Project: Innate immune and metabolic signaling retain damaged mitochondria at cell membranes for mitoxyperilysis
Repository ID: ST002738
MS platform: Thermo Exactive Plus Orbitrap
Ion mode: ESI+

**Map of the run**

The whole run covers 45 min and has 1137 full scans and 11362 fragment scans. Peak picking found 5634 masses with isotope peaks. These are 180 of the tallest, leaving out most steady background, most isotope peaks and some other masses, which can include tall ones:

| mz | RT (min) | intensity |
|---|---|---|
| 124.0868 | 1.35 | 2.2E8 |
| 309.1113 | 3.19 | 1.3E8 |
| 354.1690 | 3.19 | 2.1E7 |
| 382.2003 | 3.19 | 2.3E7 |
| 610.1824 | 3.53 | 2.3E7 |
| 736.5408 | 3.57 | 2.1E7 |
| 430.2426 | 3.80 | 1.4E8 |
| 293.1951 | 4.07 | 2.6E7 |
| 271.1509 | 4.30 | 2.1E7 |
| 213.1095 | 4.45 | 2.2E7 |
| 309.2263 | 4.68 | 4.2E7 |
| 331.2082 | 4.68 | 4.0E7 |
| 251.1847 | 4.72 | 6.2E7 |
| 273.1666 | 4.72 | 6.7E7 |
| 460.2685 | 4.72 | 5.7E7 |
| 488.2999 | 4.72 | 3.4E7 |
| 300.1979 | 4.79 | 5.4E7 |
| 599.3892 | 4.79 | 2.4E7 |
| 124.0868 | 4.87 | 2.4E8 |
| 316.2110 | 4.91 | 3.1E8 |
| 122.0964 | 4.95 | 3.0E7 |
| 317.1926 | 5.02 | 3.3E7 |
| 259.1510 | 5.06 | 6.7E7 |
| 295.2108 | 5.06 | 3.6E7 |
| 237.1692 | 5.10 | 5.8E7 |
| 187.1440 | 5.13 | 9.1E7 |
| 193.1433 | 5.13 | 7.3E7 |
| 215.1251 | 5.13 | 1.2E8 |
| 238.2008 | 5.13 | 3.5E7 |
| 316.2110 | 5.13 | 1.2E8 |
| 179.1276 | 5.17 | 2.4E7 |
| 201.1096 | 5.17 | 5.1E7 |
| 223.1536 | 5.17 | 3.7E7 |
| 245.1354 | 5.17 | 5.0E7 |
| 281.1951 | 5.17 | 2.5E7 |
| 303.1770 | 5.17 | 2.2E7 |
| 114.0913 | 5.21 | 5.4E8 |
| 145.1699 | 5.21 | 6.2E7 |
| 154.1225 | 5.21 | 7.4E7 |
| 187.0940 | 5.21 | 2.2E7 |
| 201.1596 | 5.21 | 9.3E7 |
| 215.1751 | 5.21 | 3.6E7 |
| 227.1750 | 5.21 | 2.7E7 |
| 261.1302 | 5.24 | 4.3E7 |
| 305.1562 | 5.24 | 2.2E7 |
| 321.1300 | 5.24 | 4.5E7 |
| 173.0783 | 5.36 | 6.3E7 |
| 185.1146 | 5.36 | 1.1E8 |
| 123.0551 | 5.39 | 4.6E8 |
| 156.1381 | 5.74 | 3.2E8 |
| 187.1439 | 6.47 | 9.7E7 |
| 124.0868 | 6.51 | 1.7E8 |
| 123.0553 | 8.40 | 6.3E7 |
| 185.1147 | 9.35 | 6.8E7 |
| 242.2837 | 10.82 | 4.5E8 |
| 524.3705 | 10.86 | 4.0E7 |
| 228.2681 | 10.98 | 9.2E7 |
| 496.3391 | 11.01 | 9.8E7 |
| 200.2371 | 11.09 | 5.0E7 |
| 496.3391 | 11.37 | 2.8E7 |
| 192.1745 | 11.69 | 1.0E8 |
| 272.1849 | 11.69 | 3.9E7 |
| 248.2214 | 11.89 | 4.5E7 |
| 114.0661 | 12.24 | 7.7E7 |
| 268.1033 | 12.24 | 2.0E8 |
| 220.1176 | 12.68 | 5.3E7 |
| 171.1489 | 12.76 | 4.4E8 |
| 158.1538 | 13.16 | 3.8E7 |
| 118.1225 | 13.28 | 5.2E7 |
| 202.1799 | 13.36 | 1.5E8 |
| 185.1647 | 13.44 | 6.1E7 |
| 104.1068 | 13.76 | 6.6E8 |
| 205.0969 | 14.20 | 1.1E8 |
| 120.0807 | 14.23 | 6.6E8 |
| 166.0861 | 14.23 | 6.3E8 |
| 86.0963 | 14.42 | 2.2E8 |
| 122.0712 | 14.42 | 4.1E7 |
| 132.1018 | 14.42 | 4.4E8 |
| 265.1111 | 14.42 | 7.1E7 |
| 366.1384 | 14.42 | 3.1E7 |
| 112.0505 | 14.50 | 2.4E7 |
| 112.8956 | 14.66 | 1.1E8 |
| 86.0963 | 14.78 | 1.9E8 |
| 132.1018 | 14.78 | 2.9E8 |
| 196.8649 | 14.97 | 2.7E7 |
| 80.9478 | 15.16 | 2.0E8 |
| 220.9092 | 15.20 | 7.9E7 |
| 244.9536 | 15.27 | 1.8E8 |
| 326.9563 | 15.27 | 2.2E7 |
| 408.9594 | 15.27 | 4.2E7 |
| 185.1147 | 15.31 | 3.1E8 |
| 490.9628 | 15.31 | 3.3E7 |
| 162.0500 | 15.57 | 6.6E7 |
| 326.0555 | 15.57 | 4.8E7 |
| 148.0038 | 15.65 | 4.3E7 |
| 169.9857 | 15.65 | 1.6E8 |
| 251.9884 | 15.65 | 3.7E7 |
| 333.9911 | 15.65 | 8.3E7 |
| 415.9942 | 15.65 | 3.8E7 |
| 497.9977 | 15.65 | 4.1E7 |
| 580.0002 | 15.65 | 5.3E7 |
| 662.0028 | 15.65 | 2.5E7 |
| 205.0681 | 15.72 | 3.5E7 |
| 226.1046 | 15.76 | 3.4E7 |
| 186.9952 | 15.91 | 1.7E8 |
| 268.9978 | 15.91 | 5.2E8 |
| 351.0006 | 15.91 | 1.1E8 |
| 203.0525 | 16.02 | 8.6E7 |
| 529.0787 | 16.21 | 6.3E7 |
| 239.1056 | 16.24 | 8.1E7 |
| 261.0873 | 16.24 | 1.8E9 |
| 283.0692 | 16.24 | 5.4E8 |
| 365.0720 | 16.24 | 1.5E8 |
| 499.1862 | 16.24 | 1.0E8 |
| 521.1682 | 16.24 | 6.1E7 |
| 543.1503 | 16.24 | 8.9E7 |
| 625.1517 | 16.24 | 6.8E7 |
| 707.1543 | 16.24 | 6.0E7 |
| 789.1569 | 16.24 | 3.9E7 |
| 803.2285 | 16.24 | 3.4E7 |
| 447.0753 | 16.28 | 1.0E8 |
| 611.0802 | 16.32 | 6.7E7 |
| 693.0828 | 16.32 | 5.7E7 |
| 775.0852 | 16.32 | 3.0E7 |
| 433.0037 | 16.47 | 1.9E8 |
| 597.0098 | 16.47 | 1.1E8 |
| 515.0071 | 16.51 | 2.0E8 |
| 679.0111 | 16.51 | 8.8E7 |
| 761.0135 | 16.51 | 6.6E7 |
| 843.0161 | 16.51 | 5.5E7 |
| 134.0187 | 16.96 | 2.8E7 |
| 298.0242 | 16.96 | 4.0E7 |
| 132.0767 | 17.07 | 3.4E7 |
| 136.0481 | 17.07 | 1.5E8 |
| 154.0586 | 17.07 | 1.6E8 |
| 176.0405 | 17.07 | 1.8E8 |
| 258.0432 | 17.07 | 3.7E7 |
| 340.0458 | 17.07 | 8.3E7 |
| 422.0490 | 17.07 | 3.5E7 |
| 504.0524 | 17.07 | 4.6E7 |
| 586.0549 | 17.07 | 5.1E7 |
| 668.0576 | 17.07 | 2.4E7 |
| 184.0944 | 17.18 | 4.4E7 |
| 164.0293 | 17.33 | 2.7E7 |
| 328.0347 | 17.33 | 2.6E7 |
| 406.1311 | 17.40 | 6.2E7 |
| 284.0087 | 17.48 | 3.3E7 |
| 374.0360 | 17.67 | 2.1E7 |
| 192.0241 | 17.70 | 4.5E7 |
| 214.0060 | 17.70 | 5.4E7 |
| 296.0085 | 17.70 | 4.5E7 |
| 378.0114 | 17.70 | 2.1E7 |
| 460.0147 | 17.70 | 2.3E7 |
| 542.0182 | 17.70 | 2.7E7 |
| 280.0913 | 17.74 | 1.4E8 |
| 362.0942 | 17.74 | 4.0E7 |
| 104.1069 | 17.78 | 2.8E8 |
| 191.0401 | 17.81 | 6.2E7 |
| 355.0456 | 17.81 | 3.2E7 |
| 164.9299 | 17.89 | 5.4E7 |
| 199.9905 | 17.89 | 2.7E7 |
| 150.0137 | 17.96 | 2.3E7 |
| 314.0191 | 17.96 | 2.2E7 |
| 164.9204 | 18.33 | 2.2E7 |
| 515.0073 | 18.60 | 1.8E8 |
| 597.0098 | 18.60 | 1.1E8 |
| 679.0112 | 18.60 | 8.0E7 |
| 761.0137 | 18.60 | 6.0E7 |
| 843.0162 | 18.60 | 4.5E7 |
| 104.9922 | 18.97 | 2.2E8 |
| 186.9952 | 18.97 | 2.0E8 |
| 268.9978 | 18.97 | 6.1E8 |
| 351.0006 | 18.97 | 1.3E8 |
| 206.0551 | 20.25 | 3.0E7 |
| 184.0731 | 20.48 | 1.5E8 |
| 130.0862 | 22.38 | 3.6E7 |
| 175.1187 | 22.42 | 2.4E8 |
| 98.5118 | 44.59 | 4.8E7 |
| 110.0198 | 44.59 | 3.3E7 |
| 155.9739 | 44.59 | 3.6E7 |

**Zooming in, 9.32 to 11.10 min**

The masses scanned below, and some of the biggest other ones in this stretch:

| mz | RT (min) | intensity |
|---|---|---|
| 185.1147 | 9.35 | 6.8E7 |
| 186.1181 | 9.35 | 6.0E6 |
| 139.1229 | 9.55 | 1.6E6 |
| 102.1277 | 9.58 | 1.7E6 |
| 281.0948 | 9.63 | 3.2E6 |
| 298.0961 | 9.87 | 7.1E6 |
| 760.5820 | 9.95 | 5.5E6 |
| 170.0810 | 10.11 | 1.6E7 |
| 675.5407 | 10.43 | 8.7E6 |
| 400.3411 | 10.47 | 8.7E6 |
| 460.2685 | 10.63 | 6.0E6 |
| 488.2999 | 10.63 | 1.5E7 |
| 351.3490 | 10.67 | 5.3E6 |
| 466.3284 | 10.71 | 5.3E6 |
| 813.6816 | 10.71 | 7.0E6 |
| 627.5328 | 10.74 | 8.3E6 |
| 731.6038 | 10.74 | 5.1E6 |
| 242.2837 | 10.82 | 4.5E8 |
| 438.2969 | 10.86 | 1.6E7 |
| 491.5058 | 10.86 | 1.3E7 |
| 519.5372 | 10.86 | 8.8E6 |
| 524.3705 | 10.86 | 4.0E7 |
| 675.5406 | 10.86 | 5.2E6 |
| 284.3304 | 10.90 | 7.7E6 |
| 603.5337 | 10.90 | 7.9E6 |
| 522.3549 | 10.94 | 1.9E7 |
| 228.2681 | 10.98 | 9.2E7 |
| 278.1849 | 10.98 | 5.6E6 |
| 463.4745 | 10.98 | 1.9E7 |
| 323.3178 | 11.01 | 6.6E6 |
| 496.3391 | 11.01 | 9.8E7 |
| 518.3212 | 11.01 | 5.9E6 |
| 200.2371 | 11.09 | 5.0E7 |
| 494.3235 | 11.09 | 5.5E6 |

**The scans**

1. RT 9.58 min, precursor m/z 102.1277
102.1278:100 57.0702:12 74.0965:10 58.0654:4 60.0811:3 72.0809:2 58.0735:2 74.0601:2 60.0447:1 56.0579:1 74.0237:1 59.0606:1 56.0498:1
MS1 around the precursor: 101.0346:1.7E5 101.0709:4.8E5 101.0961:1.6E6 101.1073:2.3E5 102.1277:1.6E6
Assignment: Likely formula C6H15N ([M+H]+, ion C6H16N+). (p = 0.89). Likely class: Organonitrogen compounds.
Peak assignments:
- 57.0702 = C4H9+ loss of C2H7N
- 58.0654 = C3H8N+ loss of C3H8
- 60.0811 = C3H10N+ loss of C3H6
- 72.0809 = C4H10N+ loss of C2H6
- 74.0965 = C4H12N+ loss of C2H4
- 102.1278 = C6H16N+ precursor
Chance of each structure for C6H15N [M+H]+:
- Triethylamine, CCN(CC)CC (0.46)
- N,N-dimethylbutylamine, CCCCN(C)C (0.10)
- not listed (0.44)

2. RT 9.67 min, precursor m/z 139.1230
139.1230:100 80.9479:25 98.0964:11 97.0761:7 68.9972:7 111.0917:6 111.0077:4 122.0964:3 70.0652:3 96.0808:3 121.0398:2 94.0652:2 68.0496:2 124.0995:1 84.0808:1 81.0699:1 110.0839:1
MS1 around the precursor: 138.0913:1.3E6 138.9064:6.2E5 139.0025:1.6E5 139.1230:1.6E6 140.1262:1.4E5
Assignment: The ion is C8H15N2+.

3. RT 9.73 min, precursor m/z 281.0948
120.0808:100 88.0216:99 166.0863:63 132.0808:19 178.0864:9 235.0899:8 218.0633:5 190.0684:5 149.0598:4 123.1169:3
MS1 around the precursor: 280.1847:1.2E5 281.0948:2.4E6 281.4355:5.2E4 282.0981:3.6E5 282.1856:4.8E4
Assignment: [M+H]+ of C13H16N2O3S; a weak lead is 3-phenyl-2-(1,3-thiazolidine-4-carbonylamino)propanoic acid, O=C(O)C(Cc1ccccc1)NC(=O)C1CSCN1 or something close to it. (p = 0.58).
Peak assignments:
- 88.0216 = C3H6NS+
- 120.0808 = C8H10N+
- 132.0808 = C9H10N+
- 166.0863 = C9H12NO2+
- 178.0864 = C10H12NO2+
- 190.0684 = C11H12NS+ loss of C2H5NO3
- 218.0633 = C12H12NOS+ loss of CH5NO2
- 235.0899 = C12H15N2OS+ loss of CH2O2

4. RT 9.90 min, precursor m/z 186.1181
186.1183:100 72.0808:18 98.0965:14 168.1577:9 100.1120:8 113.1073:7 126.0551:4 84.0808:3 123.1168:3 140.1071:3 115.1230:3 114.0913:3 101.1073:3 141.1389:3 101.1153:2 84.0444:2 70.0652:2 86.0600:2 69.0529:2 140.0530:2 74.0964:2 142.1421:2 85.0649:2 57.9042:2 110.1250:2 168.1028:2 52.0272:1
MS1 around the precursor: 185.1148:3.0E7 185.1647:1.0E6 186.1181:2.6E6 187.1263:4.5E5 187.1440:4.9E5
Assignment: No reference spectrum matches. No formula scored well. Small ions: 141.1389 C8H17N2+, 123.1168 C9H15+, 115.1230 C6H15N2+, 113.1073 C6H13N2+.

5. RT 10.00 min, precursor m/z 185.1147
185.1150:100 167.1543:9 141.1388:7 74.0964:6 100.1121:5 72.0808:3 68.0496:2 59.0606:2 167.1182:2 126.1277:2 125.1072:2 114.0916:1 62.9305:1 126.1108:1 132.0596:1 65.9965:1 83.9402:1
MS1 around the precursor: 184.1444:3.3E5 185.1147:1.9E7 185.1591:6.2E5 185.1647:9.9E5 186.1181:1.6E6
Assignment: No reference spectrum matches. No formula scored well. Small ions: 125.1072 C7H13N2+, 114.0916 C6H12NO+, 74.0964 C4H12N+.

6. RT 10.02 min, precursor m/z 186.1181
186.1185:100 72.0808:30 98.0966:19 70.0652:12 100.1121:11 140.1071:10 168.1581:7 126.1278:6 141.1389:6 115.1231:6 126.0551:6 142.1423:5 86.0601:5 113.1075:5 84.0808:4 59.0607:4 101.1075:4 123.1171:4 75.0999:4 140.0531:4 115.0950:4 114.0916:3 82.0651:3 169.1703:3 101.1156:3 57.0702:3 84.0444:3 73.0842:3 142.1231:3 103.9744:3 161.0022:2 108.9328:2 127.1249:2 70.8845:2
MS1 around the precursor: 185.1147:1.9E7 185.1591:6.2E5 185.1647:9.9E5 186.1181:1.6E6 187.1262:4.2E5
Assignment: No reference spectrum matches. No formula scored well. Small ions: 141.1389 C8H17N2+, 126.1278 C8H16N+, 123.1171 C9H15+, 115.1231 C6H15N2+, 113.1075 C6H13N2+.

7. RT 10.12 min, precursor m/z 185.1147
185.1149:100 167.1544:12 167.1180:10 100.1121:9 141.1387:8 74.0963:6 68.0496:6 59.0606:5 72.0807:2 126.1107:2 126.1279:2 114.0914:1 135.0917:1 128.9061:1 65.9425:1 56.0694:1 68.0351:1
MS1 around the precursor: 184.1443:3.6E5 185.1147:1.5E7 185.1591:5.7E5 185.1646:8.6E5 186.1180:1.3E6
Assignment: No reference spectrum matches. No formula scored well. Small ions: 114.0914 C6H12NO+, 74.0963 C4H12N+.

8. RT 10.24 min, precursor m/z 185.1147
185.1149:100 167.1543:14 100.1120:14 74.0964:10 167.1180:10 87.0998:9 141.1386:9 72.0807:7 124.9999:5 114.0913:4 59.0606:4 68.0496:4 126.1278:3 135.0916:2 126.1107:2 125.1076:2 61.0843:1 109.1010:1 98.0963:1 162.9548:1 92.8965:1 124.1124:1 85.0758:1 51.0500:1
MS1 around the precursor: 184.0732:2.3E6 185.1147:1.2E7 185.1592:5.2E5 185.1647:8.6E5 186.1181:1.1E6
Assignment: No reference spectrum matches. No formula scored well. Small ions: 125.1076 C7H13N2+, 114.0913 C6H12NO+, 74.0964 C4H12N+.

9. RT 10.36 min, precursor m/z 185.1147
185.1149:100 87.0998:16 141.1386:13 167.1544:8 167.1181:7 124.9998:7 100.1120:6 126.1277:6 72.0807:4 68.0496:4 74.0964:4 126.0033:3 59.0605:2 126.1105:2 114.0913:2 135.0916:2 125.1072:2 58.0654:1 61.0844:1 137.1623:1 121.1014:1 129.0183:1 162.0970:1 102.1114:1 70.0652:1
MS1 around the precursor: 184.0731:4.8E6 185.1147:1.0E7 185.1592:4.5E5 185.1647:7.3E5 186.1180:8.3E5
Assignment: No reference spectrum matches. No formula scored well. Small ions: 125.1072 C7H13N2+, 74.0964 C4H12N+.

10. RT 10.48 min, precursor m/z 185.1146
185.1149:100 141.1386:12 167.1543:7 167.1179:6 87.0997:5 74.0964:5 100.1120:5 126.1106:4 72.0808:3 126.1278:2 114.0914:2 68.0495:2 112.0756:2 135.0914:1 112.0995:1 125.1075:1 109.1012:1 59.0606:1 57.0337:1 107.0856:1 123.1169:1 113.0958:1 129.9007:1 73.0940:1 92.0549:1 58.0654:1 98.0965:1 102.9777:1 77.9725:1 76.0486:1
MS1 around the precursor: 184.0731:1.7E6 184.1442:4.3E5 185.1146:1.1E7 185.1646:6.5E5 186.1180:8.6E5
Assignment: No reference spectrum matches. No formula scored well. Small ions: 125.1075 C7H13N2+, 114.0914 C6H12NO+, 74.0964 C4H12N+.

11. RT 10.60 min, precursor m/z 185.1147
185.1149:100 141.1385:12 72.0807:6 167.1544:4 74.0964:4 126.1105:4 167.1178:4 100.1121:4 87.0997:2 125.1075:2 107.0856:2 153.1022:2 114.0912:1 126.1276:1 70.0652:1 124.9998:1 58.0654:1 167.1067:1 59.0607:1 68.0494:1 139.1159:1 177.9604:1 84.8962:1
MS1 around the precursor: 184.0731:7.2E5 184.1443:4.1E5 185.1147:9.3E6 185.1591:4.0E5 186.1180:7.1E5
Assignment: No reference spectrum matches. No formula scored well. Small ions: 153.1022 C8H13N2O+, 125.1075 C7H13N2+, 74.0964 C4H12N+.

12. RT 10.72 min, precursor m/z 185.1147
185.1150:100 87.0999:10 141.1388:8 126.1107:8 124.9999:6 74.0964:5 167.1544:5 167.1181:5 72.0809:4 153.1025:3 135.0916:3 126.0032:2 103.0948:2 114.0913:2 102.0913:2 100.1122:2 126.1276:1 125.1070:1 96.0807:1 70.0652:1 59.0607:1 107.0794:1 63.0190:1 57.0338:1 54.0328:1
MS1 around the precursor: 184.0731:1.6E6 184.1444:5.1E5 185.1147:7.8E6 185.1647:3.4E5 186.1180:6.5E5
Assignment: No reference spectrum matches. No formula scored well. Small ions: 153.1025 C8H13N2O+, 125.1070 C7H13N2+, 114.0913 C6H12NO+, 74.0964 C4H12N+.

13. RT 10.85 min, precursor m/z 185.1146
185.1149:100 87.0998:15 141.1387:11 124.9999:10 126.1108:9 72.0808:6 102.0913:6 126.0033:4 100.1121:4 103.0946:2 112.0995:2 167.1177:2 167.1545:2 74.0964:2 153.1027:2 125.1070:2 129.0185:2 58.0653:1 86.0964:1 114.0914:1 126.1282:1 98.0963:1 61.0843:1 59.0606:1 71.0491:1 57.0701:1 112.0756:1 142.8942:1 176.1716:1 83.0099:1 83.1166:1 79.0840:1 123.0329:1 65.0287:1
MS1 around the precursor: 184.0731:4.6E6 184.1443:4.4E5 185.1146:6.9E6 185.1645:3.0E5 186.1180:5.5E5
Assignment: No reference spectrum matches. No formula scored well. Small ions: 153.1027 C8H13N2O+, 125.1070 C7H13N2+, 114.0914 C6H12NO+, 74.0964 C4H12N+, 57.0701 C4H9+.

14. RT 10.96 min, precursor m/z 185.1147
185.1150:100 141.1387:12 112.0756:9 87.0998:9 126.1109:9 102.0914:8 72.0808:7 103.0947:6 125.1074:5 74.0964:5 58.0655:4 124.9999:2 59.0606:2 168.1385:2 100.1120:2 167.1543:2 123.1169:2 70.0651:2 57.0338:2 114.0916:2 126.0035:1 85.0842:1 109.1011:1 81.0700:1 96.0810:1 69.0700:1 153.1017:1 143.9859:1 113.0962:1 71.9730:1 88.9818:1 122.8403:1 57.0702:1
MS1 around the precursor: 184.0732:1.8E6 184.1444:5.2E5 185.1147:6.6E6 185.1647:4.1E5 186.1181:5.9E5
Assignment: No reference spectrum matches. No formula scored well. Small ions: 125.1074 C7H13N2+, 114.0916 C6H12NO+, 113.0962 C7H13O+, 112.0756 C6H10NO+, 74.0964 C4H12N+, 57.0702 C4H9+.

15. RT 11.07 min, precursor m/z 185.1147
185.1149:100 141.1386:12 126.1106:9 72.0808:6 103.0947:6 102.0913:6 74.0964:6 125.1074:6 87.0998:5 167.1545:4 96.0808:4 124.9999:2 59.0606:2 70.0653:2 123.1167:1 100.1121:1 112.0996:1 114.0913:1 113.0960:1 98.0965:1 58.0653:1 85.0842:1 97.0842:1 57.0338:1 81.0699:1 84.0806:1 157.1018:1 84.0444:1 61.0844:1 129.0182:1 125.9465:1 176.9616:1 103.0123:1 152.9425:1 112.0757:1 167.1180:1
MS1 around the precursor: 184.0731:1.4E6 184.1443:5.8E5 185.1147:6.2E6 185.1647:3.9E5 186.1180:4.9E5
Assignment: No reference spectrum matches. No formula scored well. Small ions: 125.1074 C7H13N2+, 114.0913 C6H12NO+, 112.0757 C6H10NO+, 74.0964 C4H12N+.

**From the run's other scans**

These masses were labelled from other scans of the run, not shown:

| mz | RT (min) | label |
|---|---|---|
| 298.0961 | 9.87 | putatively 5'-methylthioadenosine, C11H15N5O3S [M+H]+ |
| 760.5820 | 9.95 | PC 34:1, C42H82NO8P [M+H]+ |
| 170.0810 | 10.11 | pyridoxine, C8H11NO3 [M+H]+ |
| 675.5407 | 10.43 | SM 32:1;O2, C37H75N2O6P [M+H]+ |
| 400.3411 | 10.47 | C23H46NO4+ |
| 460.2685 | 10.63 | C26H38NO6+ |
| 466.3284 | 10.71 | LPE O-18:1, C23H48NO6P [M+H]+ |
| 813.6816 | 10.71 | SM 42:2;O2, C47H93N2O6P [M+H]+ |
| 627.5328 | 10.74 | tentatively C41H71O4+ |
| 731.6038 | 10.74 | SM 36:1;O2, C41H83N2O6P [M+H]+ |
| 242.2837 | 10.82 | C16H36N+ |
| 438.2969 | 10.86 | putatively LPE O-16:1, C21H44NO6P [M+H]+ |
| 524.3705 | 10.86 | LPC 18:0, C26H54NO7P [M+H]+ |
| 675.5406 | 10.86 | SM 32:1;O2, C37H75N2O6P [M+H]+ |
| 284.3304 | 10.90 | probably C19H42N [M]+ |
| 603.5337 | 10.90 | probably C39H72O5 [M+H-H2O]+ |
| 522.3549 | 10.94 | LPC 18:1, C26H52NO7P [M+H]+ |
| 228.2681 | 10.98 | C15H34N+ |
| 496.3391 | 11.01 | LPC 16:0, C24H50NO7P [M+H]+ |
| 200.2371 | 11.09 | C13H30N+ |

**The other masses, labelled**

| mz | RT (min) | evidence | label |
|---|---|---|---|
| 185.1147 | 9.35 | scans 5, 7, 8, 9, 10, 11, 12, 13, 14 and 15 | unknown |
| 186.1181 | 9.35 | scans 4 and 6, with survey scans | probably an isotope peak of 185.1147 |
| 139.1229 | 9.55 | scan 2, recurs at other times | probably C8H15N2+ (perhaps background, or a peak's tail) |
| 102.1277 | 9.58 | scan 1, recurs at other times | probably C6H15N [M+H]+ (perhaps background, or a peak's tail) |
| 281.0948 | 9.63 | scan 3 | tentatively 3-phenyl-2-(1,3-thiazolidine-4-carbonylamino)propanoic acid or an isomer, C13H16N2O3S [M+H]+ |
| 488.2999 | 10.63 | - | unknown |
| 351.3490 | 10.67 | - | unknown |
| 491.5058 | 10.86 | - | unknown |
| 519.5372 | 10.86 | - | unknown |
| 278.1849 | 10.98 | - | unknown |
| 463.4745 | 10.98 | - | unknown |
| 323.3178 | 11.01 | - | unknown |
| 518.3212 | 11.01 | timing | probably [M+Na]+ of the molecule that gives 496.3391 (LPC 16:0) |
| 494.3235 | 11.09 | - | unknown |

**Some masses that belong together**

- At 11.01 min, 2 masses probably come from one molecule, LPC 16:0 (C24H50NO7P): 496.3391 [M+H]+ and 518.3212 [M+Na]+.